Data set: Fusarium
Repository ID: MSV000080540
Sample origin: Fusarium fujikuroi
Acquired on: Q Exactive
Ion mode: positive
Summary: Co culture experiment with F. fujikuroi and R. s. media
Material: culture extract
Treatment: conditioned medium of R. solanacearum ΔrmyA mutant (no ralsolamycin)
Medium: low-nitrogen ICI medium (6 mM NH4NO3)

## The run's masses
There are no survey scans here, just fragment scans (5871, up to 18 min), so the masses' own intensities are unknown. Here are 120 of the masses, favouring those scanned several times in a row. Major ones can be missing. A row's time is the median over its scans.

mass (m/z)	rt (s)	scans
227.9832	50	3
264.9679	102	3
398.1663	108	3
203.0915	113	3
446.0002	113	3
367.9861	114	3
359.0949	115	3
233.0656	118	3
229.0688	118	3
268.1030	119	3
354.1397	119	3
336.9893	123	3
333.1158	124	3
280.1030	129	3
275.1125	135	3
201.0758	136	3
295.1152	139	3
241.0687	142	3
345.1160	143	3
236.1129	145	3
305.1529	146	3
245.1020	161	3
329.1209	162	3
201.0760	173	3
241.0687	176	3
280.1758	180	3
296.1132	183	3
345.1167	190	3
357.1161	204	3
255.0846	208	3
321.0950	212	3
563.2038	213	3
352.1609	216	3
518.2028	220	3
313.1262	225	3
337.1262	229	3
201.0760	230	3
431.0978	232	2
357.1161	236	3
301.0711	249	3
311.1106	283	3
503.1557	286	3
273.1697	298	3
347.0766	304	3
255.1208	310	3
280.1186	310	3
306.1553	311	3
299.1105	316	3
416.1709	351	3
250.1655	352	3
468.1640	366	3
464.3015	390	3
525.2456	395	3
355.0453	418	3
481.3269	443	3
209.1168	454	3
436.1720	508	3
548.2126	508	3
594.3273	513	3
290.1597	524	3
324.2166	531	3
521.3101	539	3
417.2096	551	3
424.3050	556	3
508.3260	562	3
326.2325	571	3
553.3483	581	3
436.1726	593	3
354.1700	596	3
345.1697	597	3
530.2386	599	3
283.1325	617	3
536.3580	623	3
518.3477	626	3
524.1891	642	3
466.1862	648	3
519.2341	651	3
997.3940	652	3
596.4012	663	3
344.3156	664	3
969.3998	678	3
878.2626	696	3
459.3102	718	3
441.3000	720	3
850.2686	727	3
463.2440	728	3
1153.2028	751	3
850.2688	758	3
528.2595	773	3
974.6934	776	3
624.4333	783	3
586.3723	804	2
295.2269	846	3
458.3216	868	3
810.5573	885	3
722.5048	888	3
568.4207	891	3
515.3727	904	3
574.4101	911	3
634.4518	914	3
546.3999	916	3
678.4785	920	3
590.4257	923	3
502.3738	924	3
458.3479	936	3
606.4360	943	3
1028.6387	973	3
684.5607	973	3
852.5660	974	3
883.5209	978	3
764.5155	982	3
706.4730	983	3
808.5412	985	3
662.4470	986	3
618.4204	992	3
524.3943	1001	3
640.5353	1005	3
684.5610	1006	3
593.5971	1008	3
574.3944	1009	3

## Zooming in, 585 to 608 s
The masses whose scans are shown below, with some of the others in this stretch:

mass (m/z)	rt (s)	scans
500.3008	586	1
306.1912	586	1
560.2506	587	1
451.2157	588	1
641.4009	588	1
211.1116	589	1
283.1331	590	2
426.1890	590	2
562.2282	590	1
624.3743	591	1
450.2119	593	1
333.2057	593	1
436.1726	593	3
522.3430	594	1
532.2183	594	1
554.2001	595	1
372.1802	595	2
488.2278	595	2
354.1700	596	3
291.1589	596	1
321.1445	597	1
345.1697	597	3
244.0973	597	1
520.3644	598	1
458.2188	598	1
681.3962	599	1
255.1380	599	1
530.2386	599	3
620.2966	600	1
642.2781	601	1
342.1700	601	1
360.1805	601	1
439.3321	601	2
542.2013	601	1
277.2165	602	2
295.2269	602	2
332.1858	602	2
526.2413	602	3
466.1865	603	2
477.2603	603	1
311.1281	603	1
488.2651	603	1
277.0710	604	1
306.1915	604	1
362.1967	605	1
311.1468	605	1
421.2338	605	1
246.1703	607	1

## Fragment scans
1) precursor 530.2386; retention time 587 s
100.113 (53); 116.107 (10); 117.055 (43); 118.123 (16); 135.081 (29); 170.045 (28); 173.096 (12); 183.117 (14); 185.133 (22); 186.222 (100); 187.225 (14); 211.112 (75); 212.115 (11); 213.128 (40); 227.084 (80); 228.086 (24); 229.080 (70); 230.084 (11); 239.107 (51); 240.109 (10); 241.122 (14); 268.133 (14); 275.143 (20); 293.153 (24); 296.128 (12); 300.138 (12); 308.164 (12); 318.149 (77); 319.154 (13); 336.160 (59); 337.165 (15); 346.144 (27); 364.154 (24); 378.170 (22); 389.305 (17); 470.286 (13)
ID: Fragments with one fitting formula: 118.123 C6H16NO+, 117.055 C5H9O3+, 116.107 C6H14NO+, 100.113 C6H14N+.

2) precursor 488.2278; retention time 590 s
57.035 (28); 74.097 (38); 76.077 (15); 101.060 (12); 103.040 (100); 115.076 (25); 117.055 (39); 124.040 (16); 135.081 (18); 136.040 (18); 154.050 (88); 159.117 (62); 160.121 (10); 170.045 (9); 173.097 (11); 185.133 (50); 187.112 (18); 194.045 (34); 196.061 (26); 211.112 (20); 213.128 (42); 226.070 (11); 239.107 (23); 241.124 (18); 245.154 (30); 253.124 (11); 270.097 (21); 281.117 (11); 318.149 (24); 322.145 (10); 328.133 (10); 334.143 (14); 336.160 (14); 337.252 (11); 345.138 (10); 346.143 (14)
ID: C26H34NO8+; most likely C26H33NO8 as [M+H]+. No structure assigned.
Fragment ions:
- m/z 57.035 C3H5O+
- m/z 74.097 C4H12N+
- m/z 76.077 C3H10NO+
- m/z 101.060 C5H9O2+
- m/z 103.040 C4H7O3+
- m/z 115.076 C6H11O2+
- m/z 117.055 C5H9O3+
- m/z 124.040 C6H6NO2+
- m/z 135.081 C9H11O+
- m/z 136.040 C7H6NO2+
- m/z 154.050 C7H8NO3+
- m/z 159.117 C12H15+
- m/z 170.045 C7H8NO4+
- m/z 173.097 C12H13O+
- m/z 185.133 C14H17+
- m/z 187.112 C13H15O+
- m/z 194.045 C9H8NO4+
- m/z 196.061 C9H10NO4+
- m/z 211.112 C15H15O+
- m/z 213.128 C15H17O+
- m/z 239.107 C16H15O2+
- m/z 241.124 C16H17O2+
- m/z 245.154 C16H21O2+
- m/z 253.124 C17H17O2+
- m/z 322.145 C20H20NO3+
- m/z 334.143 C18H22O6+•
- m/z 336.160 C21H22NO3+
- m/z 346.143 C19H22O6+•

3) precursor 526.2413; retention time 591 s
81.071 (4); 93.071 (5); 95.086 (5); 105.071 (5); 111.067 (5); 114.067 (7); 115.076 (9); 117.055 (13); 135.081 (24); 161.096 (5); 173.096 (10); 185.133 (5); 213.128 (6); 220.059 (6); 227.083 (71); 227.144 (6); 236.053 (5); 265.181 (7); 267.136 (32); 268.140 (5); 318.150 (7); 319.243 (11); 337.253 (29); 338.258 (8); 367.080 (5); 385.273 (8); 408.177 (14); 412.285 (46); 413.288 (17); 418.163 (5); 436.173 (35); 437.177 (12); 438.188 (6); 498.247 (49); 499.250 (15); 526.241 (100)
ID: C27H37NNaO8+; most likely C27H37NO8 as [M+Na]+. No structure assigned. Another ion of the same compound would help confirm this.
Fragment ions:
- m/z 81.071 C6H9+
- m/z 93.071 C7H9+
- m/z 95.086 C7H11+
- m/z 105.071 C8H9+
- m/z 115.076 C6H11O2+
- m/z 117.055 C5H9O3+
- m/z 135.081 C9H11O+
- m/z 161.096 C11H13O+
- m/z 173.096 C12H13O+
- m/z 185.133 C14H17+
- m/z 213.128 C15H17O+
- m/z 220.059 C9H11NNaO4+
- m/z 227.144 C16H19O+
- m/z 236.053 C9H11NNaO5+
- m/z 265.181 C16H25O3+
- m/z 267.136 C16H20NaO2+
- m/z 319.243 C24H31+
- m/z 367.080 C18H16NaO7+
- m/z 408.177 C19H29NaO8+•
- m/z 436.173 C23H27NNaO6+
- m/z 498.247 C26H37NNaO7+
- m/z 526.241 C27H37NNaO8+ precursor

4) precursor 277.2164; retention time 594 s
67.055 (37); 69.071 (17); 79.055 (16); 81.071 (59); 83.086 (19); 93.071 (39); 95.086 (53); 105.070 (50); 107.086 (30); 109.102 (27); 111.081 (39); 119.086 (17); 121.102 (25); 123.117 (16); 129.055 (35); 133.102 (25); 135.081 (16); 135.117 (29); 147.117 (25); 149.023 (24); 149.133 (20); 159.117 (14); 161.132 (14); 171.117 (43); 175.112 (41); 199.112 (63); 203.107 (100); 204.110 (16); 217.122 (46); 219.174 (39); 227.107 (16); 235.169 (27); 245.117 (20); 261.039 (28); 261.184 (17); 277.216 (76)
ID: The ion is C18H29O2+.
Fragment ions:
- m/z 67.055 C5H7+
- m/z 69.071 C5H9+
- m/z 79.055 C6H7+
- m/z 81.071 C6H9+
- m/z 83.086 C6H11+
- m/z 93.071 C7H9+
- m/z 95.086 C7H11+
- m/z 105.070 C8H9+
- m/z 107.086 C8H11+
- m/z 109.102 C8H13+
- m/z 111.081 C7H11O+
- m/z 119.086 C9H11+
- m/z 121.102 C9H13+
- m/z 123.117 C9H15+
- m/z 133.102 C10H13+
- m/z 135.081 C9H11O+
- m/z 135.117 C10H15+
- m/z 147.117 C11H15+
- m/z 149.133 C11H17+
- m/z 159.117 C12H15+
- m/z 161.132 C12H17+
- m/z 175.112 C12H15O+
- m/z 219.174 C15H23O+
- m/z 277.216 C18H29O2+ precursor

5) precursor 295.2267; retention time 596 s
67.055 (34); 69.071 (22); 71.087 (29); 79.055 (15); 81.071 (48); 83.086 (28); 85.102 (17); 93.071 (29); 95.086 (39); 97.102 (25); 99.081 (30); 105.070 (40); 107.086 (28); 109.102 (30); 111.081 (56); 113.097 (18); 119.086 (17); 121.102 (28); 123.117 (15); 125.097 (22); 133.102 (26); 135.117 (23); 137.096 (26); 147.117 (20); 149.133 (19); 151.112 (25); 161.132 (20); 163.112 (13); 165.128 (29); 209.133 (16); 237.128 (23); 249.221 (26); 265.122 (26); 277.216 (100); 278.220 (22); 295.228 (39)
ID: The ion is C18H31O3+.
Fragment ions:
- m/z 67.055 C5H7+
- m/z 69.071 C5H9+
- m/z 71.087 C5H11+
- m/z 79.055 C6H7+
- m/z 81.071 C6H9+
- m/z 83.086 C6H11+
- m/z 85.102 C6H13+
- m/z 93.071 C7H9+
- m/z 95.086 C7H11+
- m/z 97.102 C7H13+
- m/z 99.081 C6H11O+
- m/z 105.070 C8H9+
- m/z 107.086 C8H11+
- m/z 109.102 C8H13+
- m/z 111.081 C7H11O+
- m/z 113.097 C7H13O+
- m/z 119.086 C9H11+
- m/z 121.102 C9H13+
- m/z 123.117 C9H15+
- m/z 125.097 C8H13O+
- m/z 133.102 C10H13+
- m/z 135.117 C10H15+
- m/z 137.096 C9H13O+
- m/z 147.117 C11H15+
- m/z 149.133 C11H17+
- m/z 151.112 C10H15O+
- m/z 161.132 C12H17+
- m/z 163.112 C11H15O+
- m/z 165.128 C11H17O+
- m/z 249.221 C17H29O+
- m/z 277.216 C18H29O2+
- m/z 295.228 C18H31O3+ precursor

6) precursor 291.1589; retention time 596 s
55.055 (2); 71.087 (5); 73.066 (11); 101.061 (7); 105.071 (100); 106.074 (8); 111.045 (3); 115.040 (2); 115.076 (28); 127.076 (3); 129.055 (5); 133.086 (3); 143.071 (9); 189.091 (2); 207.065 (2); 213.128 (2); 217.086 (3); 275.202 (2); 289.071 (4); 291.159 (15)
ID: The ion is C17H23O4+.
Fragment ions:
- m/z 71.087 C5H11+
- m/z 73.066 C4H9O+
- m/z 101.061 C5H9O2+
- m/z 105.071 C8H9+
- m/z 115.076 C6H11O2+
- m/z 129.055 C6H9O3+
- m/z 143.071 C7H11O3+
- m/z 291.159 C17H23O4+ precursor

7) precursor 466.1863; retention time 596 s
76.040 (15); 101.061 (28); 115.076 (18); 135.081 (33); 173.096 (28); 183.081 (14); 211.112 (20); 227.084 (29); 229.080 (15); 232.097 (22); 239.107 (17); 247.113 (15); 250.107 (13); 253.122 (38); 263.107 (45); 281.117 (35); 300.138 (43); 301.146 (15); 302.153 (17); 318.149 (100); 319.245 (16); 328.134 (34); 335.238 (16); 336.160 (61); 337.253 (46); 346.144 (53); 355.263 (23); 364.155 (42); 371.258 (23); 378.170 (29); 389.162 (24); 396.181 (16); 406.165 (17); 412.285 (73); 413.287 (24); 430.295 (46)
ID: Losses from the precursor: C8H13NO5 to 263.107. Fragments with one fitting formula: 135.081 C9H11O+, 115.076 C6H11O2+, 101.061 C5H9O2+, 76.040 C2H6NO2+.

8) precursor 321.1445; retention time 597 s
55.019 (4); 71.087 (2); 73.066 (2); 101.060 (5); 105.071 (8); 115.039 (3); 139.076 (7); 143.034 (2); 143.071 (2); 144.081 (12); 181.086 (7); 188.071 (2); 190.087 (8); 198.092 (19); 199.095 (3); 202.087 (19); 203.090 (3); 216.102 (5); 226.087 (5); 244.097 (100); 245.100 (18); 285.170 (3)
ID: C16H21N2O5+; most likely C16H17NO5 as [M+NH4]+. No structure assigned.
Fragment ions:
- m/z 101.060 C5H9O2+
- m/z 105.071 C8H9+
- m/z 139.076 C8H11O2+
- m/z 144.081 C10H10N+
- m/z 181.086 C10H13O3+
- m/z 190.087 C11H12NO2+
- m/z 198.092 C13H12NO+
- m/z 202.087 C12H12NO2+
- m/z 216.102 C13H14NO2+
- m/z 226.087 C14H12NO2+
- m/z 244.097 C14H14NO3+

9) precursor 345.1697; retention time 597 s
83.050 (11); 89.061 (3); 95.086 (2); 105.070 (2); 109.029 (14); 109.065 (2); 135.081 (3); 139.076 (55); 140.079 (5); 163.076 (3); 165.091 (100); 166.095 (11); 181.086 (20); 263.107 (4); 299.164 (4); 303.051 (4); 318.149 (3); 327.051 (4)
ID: The ion is C20H25O5+.
Fragment ions:
- m/z 83.050 C5H7O+
- m/z 109.029 C6H5O2+
- m/z 139.076 C8H11O2+
- m/z 165.091 C10H13O2+
- m/z 181.086 C10H13O3+

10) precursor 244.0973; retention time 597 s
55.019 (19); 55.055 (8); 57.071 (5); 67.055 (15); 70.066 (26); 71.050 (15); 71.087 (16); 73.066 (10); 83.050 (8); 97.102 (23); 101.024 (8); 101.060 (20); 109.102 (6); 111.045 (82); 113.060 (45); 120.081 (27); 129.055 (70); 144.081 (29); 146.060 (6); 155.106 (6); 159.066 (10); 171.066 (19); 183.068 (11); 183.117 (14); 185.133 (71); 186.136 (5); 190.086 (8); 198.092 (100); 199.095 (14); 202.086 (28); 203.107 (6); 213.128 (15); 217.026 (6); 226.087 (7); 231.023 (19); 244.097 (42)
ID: C14H14NO3+; most likely C14H13NO3 as [M+H]+. No structure assigned.
Fragment ions:
- m/z 55.019 C3H3O+
- m/z 55.055 C4H7+
- m/z 57.071 C4H9+
- m/z 67.055 C5H7+
- m/z 70.066 C4H8N+
- m/z 71.050 C4H7O+
- m/z 73.066 C4H9O+
- m/z 83.050 C5H7O+
- m/z 101.024 C4H5O3+
- m/z 101.060 C5H9O2+
- m/z 111.045 C6H7O2+
- m/z 113.060 C6H9O2+
- m/z 120.081 C8H10N+
- m/z 129.055 C6H9O3+
- m/z 144.081 C10H10N+
- m/z 146.060 C9H8NO+
- m/z 183.068 C12H9NO+•
- m/z 190.086 C11H12NO2+
- m/z 198.092 C13H12NO+
- m/z 202.086 C12H12NO2+
- m/z 226.087 C14H12NO2+
- m/z 244.097 C14H14NO3+ precursor

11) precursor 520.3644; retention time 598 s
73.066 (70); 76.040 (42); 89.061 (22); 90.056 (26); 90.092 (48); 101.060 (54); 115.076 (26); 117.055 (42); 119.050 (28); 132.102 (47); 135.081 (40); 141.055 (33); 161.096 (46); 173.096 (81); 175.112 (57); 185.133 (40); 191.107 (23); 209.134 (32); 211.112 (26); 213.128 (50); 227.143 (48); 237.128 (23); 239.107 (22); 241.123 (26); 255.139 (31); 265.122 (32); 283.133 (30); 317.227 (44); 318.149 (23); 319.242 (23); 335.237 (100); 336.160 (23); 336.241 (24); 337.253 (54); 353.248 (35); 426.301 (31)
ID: Fragments with one fitting formula: 141.055 C7H9O3+, 135.081 C9H11O+, 132.102 C6H14NO2+, 117.055 C5H9O3+, 115.076 C6H11O2+, 101.060 C5H9O2+, 90.092 C4H12NO+, 90.056 C3H8NO2+, 89.061 C4H9O2+, 76.040 C2H6NO2+, 73.066 C4H9O+. Commonly read as 89.061 (polyethylene glycol unit), though other structures fit.

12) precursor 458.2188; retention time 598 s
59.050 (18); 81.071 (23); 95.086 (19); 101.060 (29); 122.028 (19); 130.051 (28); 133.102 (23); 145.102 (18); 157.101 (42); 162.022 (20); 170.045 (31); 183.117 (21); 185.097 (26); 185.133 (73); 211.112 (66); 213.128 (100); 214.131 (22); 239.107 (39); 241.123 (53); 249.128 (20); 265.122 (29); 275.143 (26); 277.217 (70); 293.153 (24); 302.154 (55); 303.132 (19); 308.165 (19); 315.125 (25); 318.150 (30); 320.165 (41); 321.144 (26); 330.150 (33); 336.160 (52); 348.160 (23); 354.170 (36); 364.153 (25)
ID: Fragments with one fitting formula: 157.101 C12H13+, 145.102 C11H13+, 133.102 C10H13+, 130.051 C5H8NO3+, 101.060 C5H9O2+, 95.086 C7H11+, 81.071 C6H9+.

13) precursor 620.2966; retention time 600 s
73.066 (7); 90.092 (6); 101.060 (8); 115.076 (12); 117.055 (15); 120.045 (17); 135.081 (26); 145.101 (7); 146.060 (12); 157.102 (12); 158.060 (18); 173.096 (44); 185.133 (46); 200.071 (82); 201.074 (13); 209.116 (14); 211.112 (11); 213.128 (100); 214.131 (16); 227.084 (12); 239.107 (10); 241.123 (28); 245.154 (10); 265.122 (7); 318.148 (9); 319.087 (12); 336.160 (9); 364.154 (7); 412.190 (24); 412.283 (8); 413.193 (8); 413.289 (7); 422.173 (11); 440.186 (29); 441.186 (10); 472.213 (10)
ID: Fragments with one fitting formula: 157.102 C12H13+, 145.101 C11H13+, 135.081 C9H11O+, 117.055 C5H9O3+, 101.060 C5H9O2+, 90.092 C4H12NO+, 73.066 C4H9O+.

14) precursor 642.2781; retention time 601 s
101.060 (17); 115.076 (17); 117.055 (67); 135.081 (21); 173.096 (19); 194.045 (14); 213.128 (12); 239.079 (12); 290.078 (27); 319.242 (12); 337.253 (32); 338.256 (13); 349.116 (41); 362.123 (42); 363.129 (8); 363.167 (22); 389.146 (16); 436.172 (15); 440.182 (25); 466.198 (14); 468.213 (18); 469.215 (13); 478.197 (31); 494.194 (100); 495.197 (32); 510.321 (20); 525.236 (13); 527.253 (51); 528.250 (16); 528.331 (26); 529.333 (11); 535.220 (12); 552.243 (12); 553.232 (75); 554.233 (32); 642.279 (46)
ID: Fragments with one fitting formula: 135.081 C9H11O+, 117.055 C5H9O3+, 115.076 C6H11O2+, 101.060 C5H9O2+.

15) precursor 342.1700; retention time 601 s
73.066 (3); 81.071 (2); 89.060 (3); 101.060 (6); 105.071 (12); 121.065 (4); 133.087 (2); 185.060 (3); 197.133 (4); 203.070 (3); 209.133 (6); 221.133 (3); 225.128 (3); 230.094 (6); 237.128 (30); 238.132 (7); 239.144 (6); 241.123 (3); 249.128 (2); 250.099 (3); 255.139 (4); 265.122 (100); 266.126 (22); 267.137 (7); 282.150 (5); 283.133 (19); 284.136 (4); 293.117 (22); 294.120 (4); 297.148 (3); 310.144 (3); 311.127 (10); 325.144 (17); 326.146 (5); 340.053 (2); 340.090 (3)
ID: The ion is C20H24NO4+.
Fragment ions:
- m/z 101.060 C5H9O2+
- m/z 105.071 C8H9+
- m/z 121.065 C8H9O+
- m/z 209.133 C16H17+
- m/z 237.128 C17H17O+
- m/z 239.144 C17H19O+
- m/z 265.122 C18H17O2+
- m/z 282.150 C18H20NO2+
- m/z 293.117 C19H17O3+
- m/z 325.144 C20H21O4+

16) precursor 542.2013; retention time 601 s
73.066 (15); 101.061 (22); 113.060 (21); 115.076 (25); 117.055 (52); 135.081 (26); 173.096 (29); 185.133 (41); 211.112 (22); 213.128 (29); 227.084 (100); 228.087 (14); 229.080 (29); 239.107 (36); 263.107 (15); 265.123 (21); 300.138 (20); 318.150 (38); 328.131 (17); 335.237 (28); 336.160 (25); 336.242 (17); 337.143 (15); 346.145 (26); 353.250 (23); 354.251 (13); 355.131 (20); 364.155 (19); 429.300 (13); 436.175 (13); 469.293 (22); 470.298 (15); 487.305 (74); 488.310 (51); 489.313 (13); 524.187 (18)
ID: Fragments with one fitting formula: 135.081 C9H11O+, 117.055 C5H9O3+, 115.076 C6H11O2+, 113.060 C6H9O2+, 101.061 C5H9O2+.

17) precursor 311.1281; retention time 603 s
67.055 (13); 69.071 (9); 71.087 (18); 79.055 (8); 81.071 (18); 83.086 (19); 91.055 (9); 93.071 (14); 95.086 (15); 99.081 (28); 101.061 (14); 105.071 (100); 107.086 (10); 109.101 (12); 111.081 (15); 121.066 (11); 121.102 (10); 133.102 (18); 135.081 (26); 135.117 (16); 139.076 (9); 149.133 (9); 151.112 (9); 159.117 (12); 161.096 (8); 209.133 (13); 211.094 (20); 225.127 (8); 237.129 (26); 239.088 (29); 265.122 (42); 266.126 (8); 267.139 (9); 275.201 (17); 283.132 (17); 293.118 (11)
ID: The ion is C19H19O4+.
Fragment ions:
- m/z 67.055 C5H7+
- m/z 69.071 C5H9+
- m/z 71.087 C5H11+
- m/z 79.055 C6H7+
- m/z 81.071 C6H9+
- m/z 83.086 C6H11+
- m/z 91.055 C7H7+
- m/z 93.071 C7H9+
- m/z 95.086 C7H11+
- m/z 99.081 C6H11O+
- m/z 101.061 C5H9O2+
- m/z 105.071 C8H9+
- m/z 107.086 C8H11+
- m/z 109.101 C8H13+
- m/z 111.081 C7H11O+
- m/z 121.066 C8H9O+
- m/z 121.102 C9H13+
- m/z 133.102 C10H13+
- m/z 135.081 C9H11O+
- m/z 139.076 C8H11O2+
- m/z 159.117 C12H15+
- m/z 161.096 C11H13O+
- m/z 209.133 C16H17+
- m/z 225.127 C16H17O+
- m/z 237.129 C17H17O+
- m/z 267.139 C18H19O2+
- m/z 293.118 C19H17O3+

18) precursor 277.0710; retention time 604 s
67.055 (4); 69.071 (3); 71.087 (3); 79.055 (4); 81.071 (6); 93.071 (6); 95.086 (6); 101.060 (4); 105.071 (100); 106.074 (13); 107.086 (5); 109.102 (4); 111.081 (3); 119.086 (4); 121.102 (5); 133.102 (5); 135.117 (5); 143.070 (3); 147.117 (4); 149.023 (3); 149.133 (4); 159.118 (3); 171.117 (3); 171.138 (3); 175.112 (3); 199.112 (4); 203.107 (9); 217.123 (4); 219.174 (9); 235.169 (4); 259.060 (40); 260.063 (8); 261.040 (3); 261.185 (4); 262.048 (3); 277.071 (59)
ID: C14H13O6+; most likely C14H12O6 as [M+H]+. No structure assigned.
Fragment ions:
- m/z 67.055 C5H7+
- m/z 81.071 C6H9+
- m/z 93.071 C7H9+
- m/z 105.071 C8H9+
- m/z 259.060 C14H11O5+
- m/z 277.071 C14H13O6+ precursor

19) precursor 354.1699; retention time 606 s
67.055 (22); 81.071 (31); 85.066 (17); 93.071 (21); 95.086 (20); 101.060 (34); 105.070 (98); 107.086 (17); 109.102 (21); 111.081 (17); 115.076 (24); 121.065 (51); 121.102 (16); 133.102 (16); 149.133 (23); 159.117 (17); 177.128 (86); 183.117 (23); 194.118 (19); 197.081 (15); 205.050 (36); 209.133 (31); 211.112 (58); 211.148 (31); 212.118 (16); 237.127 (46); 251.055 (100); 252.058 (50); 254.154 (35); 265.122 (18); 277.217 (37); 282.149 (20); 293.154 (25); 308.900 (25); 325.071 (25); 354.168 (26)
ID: Tentative composition C21H24NO4+.
Fragment ions:
- m/z 67.055 C5H7+
- m/z 81.071 C6H9+
- m/z 85.066 C5H9O+
- m/z 93.071 C7H9+
- m/z 95.086 C7H11+
- m/z 101.060 C5H9O2+
- m/z 105.070 C8H9+
- m/z 107.086 C8H11+
- m/z 109.102 C8H13+
- m/z 111.081 C7H11O+
- m/z 115.076 C6H11O2+
- m/z 121.065 C8H9O+
- m/z 121.102 C9H13+
- m/z 133.102 C10H13+
- m/z 149.133 C11H17+
- m/z 159.117 C12H15+
- m/z 177.128 C12H17O+
- m/z 183.117 C14H15+
- m/z 194.118 C11H16NO2+
- m/z 197.081 C10H13O4+
- m/z 205.050 C11H9O4+
- m/z 209.133 C16H17+
- m/z 211.112 C15H15O+
- m/z 211.148 C16H19+
- m/z 237.127 C17H17O+
- m/z 254.154 C17H20NO+
- m/z 265.122 C18H17O2+
- m/z 282.149 C18H20NO2+
- m/z 293.154 C20H21O2+
- m/z 354.168 C21H24NO4+ precursor

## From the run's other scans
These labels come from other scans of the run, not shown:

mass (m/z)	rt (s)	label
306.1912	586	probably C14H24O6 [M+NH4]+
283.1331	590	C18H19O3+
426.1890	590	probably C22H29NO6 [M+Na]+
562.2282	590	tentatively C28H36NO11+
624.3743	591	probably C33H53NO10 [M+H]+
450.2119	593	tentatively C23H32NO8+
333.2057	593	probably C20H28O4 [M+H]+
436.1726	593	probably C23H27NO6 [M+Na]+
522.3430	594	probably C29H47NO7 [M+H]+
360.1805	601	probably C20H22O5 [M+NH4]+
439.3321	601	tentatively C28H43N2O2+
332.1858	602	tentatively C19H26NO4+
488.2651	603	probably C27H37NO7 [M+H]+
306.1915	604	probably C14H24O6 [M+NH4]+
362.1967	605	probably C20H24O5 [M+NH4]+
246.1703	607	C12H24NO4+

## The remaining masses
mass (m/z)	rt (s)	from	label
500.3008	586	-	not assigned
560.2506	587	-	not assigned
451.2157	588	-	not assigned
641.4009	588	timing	probably [M+NH4]+ of the molecule that gives 624.3743 (C33H53NO10)
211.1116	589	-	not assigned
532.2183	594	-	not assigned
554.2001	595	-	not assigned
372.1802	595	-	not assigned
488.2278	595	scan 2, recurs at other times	probably C26H33NO8 [M+H]+ (perhaps background, or a peak's tail)
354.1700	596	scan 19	tentatively C21H24NO4+
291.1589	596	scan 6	C17H23O4+
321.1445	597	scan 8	probably C16H17NO5 [M+NH4]+
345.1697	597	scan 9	C20H25O5+
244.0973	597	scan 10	probably C14H13NO3 [M+H]+
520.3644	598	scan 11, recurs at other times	not assigned (perhaps background, or a peak's tail)
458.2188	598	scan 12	not assigned
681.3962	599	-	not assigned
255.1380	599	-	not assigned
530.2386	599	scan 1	not assigned
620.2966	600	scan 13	not assigned
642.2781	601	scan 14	not assigned
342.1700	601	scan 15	C20H24NO4+
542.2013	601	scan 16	not assigned
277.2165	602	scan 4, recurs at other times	C18H29O2+ (perhaps background, or a peak's tail)
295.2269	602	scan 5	C18H31O3+
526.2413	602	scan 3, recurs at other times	probably C27H37NO8 [M+Na]+ (perhaps background, or a peak's tail)
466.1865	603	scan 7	not assigned
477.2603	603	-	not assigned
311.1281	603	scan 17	C19H19O4+
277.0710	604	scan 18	probably C14H12O6 [M+H]+
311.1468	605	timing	probably [M+Na]+ of the molecule that gives 306.1915 (C14H24O6)
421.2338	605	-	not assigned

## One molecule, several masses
- At 591 s, 2 masses probably come from one molecule, C33H53NO10: 624.3743 [M+H]+ and 641.4009 [M+NH4]+.
- At 604 s, 2 masses probably come from one molecule, C14H24O6: 306.1915 [M+NH4]+ and 311.1468 [M+Na]+.